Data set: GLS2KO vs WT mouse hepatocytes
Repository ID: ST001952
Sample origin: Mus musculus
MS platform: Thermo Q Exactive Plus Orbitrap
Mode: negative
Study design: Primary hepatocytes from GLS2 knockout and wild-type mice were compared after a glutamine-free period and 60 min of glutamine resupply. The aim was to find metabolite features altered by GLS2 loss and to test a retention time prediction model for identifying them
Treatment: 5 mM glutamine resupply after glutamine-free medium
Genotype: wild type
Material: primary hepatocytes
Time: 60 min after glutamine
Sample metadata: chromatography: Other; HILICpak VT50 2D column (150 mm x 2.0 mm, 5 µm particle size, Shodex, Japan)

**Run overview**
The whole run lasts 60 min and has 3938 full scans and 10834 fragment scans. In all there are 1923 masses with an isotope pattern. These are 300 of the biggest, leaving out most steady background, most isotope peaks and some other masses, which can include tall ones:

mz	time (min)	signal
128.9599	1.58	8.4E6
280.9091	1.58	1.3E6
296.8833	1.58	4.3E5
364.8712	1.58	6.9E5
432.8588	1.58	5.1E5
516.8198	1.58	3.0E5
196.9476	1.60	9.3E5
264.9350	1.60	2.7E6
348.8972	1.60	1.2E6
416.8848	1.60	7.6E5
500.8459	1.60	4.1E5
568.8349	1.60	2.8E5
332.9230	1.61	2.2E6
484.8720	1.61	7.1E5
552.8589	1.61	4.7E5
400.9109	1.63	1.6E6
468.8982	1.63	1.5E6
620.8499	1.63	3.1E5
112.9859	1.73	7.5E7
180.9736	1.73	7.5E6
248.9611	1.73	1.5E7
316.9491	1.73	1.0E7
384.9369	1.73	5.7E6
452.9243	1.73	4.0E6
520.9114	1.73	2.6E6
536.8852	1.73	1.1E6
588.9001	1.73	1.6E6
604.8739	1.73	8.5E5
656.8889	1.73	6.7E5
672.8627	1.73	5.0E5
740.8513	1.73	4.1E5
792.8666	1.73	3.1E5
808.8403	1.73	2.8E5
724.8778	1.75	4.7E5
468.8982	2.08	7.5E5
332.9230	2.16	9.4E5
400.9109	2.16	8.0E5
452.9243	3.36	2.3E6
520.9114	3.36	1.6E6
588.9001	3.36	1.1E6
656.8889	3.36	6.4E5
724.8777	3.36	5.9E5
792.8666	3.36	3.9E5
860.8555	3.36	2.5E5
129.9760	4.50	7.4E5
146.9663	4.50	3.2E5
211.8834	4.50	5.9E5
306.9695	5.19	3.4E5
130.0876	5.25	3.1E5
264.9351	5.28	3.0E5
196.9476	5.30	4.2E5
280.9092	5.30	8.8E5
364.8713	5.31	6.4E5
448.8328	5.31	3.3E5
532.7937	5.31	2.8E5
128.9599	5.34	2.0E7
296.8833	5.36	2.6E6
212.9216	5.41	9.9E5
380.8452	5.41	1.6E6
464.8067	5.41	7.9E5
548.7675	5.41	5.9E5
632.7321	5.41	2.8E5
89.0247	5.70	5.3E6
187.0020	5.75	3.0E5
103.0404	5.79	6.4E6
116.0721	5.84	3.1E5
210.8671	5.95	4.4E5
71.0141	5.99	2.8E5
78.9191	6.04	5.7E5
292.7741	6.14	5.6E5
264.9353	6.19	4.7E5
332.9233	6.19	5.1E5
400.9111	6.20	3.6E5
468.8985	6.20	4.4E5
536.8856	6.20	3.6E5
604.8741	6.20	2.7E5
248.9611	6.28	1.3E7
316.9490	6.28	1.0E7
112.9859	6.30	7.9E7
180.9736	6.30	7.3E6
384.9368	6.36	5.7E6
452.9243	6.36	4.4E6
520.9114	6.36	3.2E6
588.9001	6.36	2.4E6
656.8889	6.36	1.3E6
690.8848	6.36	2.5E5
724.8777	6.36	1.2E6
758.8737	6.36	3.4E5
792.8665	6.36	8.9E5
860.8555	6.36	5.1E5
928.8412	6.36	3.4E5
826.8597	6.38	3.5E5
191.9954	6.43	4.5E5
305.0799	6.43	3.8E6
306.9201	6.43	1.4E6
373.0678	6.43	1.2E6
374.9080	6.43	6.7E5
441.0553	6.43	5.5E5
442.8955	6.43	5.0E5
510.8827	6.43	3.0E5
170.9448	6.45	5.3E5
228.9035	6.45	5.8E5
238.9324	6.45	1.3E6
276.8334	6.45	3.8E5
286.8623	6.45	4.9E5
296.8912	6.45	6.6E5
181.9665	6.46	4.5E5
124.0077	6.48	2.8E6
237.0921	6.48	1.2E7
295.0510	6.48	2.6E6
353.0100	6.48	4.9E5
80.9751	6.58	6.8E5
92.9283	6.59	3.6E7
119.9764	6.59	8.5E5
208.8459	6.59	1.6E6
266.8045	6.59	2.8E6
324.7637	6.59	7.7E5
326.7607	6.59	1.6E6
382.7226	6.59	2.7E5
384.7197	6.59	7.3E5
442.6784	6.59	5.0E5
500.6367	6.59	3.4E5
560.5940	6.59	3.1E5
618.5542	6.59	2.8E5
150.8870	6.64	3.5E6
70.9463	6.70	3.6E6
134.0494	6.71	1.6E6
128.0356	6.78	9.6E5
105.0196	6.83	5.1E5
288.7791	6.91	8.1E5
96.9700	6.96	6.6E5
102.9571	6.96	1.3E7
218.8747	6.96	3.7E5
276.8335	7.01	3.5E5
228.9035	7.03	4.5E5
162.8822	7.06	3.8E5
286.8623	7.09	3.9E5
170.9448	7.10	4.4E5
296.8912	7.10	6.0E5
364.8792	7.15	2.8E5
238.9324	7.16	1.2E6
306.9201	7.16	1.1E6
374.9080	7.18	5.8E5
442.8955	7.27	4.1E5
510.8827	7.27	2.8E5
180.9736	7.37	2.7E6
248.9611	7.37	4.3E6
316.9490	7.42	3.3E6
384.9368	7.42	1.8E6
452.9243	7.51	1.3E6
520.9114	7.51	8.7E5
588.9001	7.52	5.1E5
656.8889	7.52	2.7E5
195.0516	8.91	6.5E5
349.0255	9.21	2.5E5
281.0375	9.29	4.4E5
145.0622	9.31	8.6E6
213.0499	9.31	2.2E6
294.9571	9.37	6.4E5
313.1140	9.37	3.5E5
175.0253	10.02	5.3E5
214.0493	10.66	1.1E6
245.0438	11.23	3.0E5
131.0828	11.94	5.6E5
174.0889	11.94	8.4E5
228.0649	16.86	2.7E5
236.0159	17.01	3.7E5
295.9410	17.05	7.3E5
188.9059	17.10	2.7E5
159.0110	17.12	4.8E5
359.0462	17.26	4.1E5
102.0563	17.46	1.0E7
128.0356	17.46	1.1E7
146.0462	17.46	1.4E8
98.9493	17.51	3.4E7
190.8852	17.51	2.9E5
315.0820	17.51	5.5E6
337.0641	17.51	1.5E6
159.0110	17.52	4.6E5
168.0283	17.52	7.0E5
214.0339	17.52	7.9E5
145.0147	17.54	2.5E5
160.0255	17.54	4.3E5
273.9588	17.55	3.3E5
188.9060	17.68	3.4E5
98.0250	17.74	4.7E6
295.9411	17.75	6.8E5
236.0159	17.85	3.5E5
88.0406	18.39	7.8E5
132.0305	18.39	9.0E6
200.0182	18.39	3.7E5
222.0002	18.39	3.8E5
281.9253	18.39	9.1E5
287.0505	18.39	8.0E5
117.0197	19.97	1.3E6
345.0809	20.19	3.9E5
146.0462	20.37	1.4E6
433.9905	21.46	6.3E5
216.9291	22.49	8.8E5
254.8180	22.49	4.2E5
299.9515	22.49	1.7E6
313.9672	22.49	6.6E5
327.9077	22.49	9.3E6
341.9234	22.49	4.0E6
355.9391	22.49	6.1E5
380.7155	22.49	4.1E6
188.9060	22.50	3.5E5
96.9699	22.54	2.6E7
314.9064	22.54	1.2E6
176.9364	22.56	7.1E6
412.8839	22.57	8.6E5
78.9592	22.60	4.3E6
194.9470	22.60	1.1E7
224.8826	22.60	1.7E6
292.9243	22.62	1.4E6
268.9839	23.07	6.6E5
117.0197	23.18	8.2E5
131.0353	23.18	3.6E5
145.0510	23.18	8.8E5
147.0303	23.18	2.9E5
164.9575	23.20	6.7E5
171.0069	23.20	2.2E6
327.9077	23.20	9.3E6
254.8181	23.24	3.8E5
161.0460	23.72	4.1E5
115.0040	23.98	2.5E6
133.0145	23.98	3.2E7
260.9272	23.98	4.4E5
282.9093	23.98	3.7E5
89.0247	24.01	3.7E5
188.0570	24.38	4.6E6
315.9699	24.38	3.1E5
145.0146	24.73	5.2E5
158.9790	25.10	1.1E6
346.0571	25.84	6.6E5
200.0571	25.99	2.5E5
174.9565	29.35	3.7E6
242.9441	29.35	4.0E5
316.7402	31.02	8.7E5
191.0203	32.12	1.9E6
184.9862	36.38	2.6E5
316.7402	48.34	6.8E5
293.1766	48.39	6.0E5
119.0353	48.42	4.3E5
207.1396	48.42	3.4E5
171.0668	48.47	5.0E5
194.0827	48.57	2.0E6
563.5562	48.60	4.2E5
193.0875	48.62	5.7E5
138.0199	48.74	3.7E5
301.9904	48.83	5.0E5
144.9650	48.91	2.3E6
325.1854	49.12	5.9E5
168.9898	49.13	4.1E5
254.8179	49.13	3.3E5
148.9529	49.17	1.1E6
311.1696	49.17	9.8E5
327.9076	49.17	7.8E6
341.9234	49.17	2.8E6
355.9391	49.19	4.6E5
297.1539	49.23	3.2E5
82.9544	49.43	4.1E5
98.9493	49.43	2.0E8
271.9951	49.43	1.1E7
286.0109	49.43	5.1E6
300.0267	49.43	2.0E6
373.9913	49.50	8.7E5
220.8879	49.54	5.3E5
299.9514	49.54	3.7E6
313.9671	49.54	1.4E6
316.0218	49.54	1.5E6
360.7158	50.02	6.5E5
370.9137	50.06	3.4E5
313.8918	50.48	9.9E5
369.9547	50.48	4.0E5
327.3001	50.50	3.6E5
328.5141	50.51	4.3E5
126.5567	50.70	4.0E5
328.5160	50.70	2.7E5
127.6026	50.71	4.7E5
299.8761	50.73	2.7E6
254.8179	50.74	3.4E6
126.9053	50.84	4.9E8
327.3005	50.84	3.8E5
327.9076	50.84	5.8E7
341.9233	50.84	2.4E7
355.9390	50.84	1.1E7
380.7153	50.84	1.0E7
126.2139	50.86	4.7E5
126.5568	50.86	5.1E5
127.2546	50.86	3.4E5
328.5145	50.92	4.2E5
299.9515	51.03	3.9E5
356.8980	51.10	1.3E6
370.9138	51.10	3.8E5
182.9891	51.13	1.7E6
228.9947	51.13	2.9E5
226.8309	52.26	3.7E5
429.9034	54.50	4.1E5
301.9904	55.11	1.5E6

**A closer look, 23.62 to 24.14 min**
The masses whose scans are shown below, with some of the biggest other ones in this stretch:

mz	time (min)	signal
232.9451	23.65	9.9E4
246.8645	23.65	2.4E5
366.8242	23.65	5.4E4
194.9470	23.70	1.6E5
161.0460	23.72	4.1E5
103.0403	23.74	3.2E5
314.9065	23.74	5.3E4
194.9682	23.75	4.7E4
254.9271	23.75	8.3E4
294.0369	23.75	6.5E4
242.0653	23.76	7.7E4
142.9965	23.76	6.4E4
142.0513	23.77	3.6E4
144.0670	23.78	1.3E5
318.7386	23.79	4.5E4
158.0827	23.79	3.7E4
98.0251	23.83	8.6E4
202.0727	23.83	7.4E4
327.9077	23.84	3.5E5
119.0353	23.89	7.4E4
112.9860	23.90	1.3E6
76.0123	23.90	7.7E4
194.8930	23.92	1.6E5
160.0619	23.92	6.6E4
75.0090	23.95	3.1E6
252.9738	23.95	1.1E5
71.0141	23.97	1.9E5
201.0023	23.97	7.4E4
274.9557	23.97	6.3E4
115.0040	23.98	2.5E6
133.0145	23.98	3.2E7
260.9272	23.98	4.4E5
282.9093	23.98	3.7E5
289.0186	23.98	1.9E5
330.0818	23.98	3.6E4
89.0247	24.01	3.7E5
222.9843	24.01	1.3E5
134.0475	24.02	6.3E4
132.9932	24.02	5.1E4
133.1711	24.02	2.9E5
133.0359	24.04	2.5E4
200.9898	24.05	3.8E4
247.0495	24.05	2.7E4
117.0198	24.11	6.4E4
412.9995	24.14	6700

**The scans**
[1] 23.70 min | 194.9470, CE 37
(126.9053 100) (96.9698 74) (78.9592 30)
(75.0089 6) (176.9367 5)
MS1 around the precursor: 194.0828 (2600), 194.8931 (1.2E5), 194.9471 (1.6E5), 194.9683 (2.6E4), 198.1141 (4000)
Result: Reads as inorganic or metal-containing ion. Estimated probability 0.80.

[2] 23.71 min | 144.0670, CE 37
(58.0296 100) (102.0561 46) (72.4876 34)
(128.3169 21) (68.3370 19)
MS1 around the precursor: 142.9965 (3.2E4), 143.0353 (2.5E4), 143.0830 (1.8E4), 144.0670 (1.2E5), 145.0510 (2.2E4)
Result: [M-H]- of C6H11NO3; best candidate, uncertain: 4-acetamidobutanoate, CC(=O)NCCCC(=O)O. Estimated probability 0.69. Class: Carboxylic acids and derivatives.
Chance of each structure for C6H11NO3 [M-H]-:
4-acetamidobutanoate, CC(=O)NCCCC(=O)O (0.69)
2-acetamidobutanoic acid, CCC(NC(C)=O)C(=O)O (0.03)
3-acetamidobutanoic acid, CC(=O)NC(C)CC(=O)O (0.03)
other (0.25)
Peak assignments:
58.0296 = C2H4NO-
102.0561 = C4H8NO2-

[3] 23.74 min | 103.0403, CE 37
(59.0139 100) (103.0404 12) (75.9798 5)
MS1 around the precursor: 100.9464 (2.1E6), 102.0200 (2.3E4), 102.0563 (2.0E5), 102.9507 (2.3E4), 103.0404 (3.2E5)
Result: The ion is C4H7O3-. A better scan would help confirm this. Estimated probability 0.98.
Peak assignments:
59.0139 = C2H3O2-
103.0404 = C4H7O3- precursor

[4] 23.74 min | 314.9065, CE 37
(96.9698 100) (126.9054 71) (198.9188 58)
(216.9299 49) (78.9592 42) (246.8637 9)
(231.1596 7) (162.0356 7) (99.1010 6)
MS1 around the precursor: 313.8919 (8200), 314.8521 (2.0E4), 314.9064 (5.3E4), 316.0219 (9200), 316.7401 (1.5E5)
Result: Reads as inorganic or metal-containing ion. Estimated probability 0.80.

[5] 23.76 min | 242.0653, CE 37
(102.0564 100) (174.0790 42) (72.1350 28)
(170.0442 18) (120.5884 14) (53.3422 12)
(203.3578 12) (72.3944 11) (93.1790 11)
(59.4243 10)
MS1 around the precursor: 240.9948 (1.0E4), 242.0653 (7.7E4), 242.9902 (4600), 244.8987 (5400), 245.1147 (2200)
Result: The ion is C8H13NNaO6-. This ion alone may not settle the call. Some main peaks are unassigned, so the spectrum may be mixed.

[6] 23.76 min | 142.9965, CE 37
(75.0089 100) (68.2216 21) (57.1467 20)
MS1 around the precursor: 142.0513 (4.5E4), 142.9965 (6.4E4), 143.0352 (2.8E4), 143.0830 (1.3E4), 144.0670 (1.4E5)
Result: [M-H+HCOONa]- of C2H4O3; best candidate, uncertain: Glycolic acid, O=C(O)CO. This ion alone may not settle the call. Estimated probability 0.63.
Peak assignments:
75.0089 = C2H3O3-

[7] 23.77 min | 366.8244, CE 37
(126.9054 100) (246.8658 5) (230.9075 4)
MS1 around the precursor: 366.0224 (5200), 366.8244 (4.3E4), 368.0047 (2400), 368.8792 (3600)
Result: Reads as inorganic or metal-containing ion. Estimated probability 0.65.

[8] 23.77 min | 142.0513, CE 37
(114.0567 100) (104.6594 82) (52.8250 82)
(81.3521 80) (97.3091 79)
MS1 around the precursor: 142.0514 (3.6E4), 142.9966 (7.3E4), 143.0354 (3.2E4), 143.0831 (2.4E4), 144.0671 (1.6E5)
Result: The ion is C6H8NO3-. This ion alone may not settle the call. Some main peaks are unassigned, so the spectrum may be mixed.

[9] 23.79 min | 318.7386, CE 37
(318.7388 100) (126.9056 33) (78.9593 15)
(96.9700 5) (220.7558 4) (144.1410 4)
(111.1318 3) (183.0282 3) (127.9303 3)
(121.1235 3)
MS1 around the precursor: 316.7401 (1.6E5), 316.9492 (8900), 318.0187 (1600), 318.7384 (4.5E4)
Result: Reads as inorganic or metal-containing ion. Estimated probability 0.80.

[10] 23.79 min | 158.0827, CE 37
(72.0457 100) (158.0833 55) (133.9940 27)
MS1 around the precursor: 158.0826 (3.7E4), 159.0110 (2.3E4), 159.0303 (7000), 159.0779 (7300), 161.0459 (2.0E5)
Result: The ion is C7H12NO3-. A better scan would help confirm this. Estimated probability 0.95.
Peak assignments:
72.0457 = C3H6NO-
158.0833 = C7H12NO3- precursor

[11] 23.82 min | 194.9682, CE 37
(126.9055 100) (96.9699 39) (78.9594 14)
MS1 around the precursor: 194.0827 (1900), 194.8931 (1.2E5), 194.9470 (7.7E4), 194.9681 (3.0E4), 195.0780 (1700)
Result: Reads as inorganic or metal-containing ion. Estimated probability 0.65. The spectrum may be mixed.

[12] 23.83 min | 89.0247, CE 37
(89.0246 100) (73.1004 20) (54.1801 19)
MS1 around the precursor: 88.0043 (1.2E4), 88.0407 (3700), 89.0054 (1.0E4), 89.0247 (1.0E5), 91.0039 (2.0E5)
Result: Tentative composition C3H5O3-. A better scan would help confirm this.

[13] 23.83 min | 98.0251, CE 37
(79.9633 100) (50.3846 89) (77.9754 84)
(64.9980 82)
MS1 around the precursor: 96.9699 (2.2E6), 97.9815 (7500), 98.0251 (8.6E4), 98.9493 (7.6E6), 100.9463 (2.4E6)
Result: Ion C4H4NO2-, likely [M-H]- of C4H5NO2; structure open. Some main peaks are unassigned, so the spectrum may be mixed.

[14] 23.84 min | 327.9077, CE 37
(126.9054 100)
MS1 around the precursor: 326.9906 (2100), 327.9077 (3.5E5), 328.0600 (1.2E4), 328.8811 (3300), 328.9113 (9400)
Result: Reads as inorganic or metal-containing ion. Estimated probability 0.65.

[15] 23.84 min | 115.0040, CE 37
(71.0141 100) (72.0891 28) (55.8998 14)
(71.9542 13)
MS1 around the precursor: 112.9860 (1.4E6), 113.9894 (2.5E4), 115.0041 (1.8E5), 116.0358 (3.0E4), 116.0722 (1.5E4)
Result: Ion C4H3O4-, likely [M-H]- of C4H4O4; structure open. Estimated probability 0.98.
Chance of each structure for C4H4O4 [M-H]-:
Fumaric acid, O=C(O)C=CC(=O)O (0.48)
2-oxooxetane-3-carboxylic acid, O=C(O)C1COC1=O (0.10)
2-methyl-3-oxooxirane-2-carboxylic acid, CC1(C(=O)O)OC1=O (0.05)
other (0.37)
Peak assignments:
71.0141 = C3H3O2-

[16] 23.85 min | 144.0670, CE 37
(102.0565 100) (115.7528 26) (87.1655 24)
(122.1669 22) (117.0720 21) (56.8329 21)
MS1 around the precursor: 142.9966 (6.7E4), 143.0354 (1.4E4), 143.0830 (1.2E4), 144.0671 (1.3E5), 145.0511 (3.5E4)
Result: The ion is C6H10NO3-. A better scan would help confirm this. Some main peaks are unassigned, so the spectrum may be mixed.

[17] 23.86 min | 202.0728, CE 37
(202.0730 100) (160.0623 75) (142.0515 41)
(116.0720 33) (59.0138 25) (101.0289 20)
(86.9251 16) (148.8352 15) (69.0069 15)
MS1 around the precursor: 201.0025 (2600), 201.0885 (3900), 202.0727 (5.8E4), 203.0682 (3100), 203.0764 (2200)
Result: The ion is C8H12NO5-. Estimated probability 1.00. Class: Carboxylic acids and derivatives.
Peak assignments:
59.0138 = C2H3O2-
116.0720 = C5H10NO2-
142.0515 = C6H8NO3-
160.0623 = C6H10NO4-
202.0730 = C8H12NO5- precursor

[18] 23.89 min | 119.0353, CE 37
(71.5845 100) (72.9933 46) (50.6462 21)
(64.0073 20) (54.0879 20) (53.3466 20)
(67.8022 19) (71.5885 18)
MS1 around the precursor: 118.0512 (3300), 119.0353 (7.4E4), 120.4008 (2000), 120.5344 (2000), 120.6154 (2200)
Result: The ion is C4H7O4-. A better scan would help confirm this. Some main peaks are unassigned, so the spectrum may be mixed.

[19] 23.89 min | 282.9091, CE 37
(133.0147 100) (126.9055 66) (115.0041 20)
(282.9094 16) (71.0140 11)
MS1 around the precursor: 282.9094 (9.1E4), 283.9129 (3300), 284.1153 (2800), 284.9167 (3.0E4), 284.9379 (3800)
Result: Unassigned.

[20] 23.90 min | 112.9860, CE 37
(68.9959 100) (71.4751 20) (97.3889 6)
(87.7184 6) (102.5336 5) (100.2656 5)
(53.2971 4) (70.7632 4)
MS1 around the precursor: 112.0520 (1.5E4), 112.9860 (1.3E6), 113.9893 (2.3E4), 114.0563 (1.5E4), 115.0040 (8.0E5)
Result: [M-H]- of C2HF3O2, probably Trifluoroacetic acid, O=C(O)C(F)(F)F. Estimated probability 0.77. Class: Carboxylic acids and derivatives. A better scan would help confirm this.
Chance of each structure for C2HF3O2 [M-H]-:
Trifluoroacetic acid, O=C(O)C(F)(F)F (0.77)
other (0.23)
Peak assignments:
68.9959 = CF3-

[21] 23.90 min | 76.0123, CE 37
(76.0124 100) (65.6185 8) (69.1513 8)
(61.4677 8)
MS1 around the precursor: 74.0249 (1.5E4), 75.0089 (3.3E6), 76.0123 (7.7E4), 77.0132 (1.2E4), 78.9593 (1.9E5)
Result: The ion is C2H3O3-. The selected precursor is its M+1 isotope peak.

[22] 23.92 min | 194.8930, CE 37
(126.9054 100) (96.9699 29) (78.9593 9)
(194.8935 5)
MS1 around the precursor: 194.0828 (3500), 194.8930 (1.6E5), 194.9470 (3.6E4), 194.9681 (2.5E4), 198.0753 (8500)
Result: Reads as inorganic or metal-containing ion. A better scan would help confirm this. Estimated probability 0.78.

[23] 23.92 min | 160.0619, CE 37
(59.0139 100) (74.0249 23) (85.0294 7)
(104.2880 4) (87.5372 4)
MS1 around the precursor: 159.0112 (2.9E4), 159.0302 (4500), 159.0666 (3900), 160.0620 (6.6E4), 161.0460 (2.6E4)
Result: The ion is C6H10NO4-. May be an in-source fragment. Estimated probability 1.00.
Peak assignments:
59.0139 = C2H3O2-
74.0249 = C2H4NO2-
85.0294 = C4H5O2-

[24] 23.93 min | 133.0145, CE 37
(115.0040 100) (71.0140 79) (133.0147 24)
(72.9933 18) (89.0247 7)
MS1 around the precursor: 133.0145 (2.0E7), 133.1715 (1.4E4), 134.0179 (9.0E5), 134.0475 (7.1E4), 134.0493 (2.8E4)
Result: The ion is C4H5O5-. Estimated probability 1.00. Class: Hydroxy acids and derivatives.
Peak assignments:
71.0140 = C3H3O2-
72.9933 = C2HO3-
89.0247 = C3H5O3-
115.0040 = C4H3O4-
133.0147 = C4H5O5- precursor

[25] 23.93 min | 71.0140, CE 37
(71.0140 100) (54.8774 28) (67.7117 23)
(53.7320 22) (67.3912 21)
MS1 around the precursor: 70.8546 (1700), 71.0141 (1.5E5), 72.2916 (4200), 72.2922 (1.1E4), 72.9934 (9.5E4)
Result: Appears at about the same time as scan 15, which has this ion among its fragments, so it may be a piece broken off in the ion source. Without that clue: Tentative composition C3H3O2-. A better scan would help confirm this.

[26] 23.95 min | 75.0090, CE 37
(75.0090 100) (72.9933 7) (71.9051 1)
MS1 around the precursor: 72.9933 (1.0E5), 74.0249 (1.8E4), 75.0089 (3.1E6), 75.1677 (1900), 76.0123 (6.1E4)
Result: The ion is C2H3O3-.

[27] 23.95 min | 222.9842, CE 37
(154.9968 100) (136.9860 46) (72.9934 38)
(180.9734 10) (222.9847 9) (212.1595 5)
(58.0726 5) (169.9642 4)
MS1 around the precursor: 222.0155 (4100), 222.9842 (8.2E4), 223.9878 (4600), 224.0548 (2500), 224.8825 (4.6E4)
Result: Neutral losses: C2H2O to 180.9734.

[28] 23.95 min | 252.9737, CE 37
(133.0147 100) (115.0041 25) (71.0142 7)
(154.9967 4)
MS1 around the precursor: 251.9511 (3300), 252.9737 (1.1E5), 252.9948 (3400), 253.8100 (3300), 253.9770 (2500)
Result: No annotation.

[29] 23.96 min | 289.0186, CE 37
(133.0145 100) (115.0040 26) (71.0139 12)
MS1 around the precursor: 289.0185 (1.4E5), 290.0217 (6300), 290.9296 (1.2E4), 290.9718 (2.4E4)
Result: Elutes with scan 24, and together they fit one molecule, C4H6O5, as [M-H]- there and [2M+Na-2H]- here. Going by this scan only: Tentative composition C10H9O10-. Estimated probability 0.56.
Chance of each structure for C10H10O10 [M-H]-:
O=CCC1(O)CC(=O)OC(C(=O)O)CC(=O)OOC1=O (0.10)
1,4,7,10,13-pentaoxacyclopentadecane-2,5,8,11,14-pentone, O=C1COC(=O)COC(=O)COC(=O)COC(=O)CO1 (0.04)
other (0.86)
Peak assignments:
71.0139 = C3H3O2-
115.0040 = C4H3O4-
133.0145 = C4H5O5-

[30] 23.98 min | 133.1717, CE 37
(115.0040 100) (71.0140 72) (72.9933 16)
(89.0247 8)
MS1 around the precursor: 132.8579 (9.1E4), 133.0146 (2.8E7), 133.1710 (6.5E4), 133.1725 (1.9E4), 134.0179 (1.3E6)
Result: Unknown. The spectrum may be mixed.

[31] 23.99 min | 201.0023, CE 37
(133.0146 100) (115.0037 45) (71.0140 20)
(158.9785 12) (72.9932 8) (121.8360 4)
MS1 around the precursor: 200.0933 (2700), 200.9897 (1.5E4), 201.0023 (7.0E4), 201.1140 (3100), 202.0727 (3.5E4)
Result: Appears at about the same time as scan 24, and together they fit one molecule, C4H6O5, as [M-H]- there and [M-H+HCOONa]- here. [M-H+HCOONa]- of C4H6O5, probably Malic acid, O=C(O)CC(O)C(=O)O. This ion alone may not settle the call. Estimated probability 0.72.
Peak assignments:
71.0140 = C3H3O2-
72.9932 = C2HO3-
115.0037 = C4H3O4-
133.0146 = C4H5O5-

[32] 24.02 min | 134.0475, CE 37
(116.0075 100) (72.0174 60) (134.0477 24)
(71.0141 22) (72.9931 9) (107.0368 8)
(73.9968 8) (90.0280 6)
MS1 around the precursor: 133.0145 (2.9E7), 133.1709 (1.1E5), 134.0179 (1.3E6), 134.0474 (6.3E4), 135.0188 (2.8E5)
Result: The ion is C5H4N5-. Some main peaks are unassigned, so the spectrum may be mixed. The spectrum may be mixed.

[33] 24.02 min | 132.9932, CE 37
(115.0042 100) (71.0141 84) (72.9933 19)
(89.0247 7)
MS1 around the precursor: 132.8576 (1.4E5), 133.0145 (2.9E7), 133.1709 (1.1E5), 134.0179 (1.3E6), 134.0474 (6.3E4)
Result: Not annotated. The spectrum may be mixed.

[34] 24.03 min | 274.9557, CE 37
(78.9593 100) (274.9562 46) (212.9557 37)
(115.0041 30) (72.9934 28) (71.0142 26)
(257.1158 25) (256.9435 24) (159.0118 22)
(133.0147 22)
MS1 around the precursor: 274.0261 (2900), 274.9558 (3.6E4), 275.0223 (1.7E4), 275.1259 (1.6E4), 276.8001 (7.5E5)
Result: Formula candidates: C5H9O7P2S- 0.17.

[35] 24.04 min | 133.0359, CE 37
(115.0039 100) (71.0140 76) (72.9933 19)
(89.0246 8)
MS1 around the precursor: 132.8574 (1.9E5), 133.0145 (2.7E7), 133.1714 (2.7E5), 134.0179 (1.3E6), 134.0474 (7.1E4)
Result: Not annotated. The spectrum may be mixed.

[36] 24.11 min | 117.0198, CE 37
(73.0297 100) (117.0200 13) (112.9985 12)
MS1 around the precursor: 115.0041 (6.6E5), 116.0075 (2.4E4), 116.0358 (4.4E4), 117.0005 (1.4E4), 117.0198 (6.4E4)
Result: The ion is C4H5O4-. A better scan would help confirm this. Estimated probability 0.98.
Peak assignments:
73.0297 = C3H5O2-
117.0200 = C4H5O4- precursor

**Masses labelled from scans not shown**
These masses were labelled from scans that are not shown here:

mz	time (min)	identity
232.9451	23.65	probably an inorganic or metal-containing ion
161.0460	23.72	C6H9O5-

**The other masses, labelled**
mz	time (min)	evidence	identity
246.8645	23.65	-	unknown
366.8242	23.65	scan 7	probably an inorganic or metal-containing ion
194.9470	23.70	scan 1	probably an inorganic or metal-containing ion
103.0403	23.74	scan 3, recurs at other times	probably C4H7O3- (perhaps background, or a peak's tail)
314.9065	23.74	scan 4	probably an inorganic or metal-containing ion
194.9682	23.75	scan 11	probably an inorganic or metal-containing ion
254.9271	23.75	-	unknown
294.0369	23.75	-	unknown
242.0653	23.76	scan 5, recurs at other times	probably C8H13NNaO6- (the spectrum may be mixed) (perhaps background, or a peak's tail)
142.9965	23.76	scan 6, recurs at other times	tentatively Glycolic acid, C2H4O3 [M-H+HCOONa]- (perhaps background, or a peak's tail)
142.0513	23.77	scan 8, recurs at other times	probably C6H8NO3- (the spectrum may be mixed) (perhaps background, or a peak's tail)
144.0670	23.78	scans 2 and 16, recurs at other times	tentatively 4-acetamidobutanoate, C6H11NO3 [M-H]- (perhaps background, or a peak's tail)
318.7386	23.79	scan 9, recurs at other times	probably an inorganic or metal-containing ion (perhaps background, or a peak's tail)
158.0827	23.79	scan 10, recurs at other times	probably C7H12NO3- (perhaps background, or a peak's tail)
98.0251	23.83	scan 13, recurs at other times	probably C4H5NO2 [M-H]- (the spectrum may be mixed) (perhaps background, or a peak's tail)
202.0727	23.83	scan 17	C8H12NO5-
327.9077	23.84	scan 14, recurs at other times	probably an inorganic or metal-containing ion (perhaps background, or a peak's tail)
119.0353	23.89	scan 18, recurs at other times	probably C4H7O4- (the spectrum may be mixed) (perhaps background, or a peak's tail)
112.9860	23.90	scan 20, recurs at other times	likely Trifluoroacetic acid, C2HF3O2 [M-H]-, usually a lab contaminant (perhaps background, or a peak's tail)
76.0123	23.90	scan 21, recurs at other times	perhaps an isotope peak of C2H3O3- (perhaps background, or a peak's tail)
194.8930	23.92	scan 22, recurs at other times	probably an inorganic or metal-containing ion (perhaps background, or a peak's tail)
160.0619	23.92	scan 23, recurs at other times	C6H10NO4- (perhaps background, or a peak's tail)
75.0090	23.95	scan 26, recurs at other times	probably C2H3O3- (perhaps background, or a peak's tail)
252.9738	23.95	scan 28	unknown
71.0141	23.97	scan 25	tentatively C3H3O2-
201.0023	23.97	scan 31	likely Malic acid, C4H6O5 [M-H+HCOONa]-
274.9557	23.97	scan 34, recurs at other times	unknown (perhaps background, or a peak's tail)
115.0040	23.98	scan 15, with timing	probably [M-H-H2O]- of the molecule that gives 201.0023 (likely Malic acid)
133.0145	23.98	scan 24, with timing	probably [M-H]- of the molecule that gives 201.0023 (likely Malic acid)
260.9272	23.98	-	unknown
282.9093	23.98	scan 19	unknown
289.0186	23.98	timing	probably [2M+Na-2H]- of the molecule that gives 201.0023 (likely Malic acid)
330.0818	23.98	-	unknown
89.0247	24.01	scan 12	tentatively C3H5O3-
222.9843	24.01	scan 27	unknown
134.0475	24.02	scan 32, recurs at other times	probably C5H4N5- (the spectrum may be mixed) (perhaps background, or a peak's tail)
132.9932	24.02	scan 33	unknown
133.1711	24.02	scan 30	unknown
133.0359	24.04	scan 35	unknown
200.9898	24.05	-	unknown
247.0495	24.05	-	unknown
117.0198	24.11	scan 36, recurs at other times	probably C4H5O4- (perhaps background, or a peak's tail)
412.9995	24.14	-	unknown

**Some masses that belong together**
- At 23.97 min, 4 masses probably come from one molecule, likely Malic acid (C4H6O5): 201.0023 [M-H+HCOONa]-, 133.0145 [M-H]-, 115.0040 [M-H-H2O]- and 289.0186 [2M+Na-2H]-.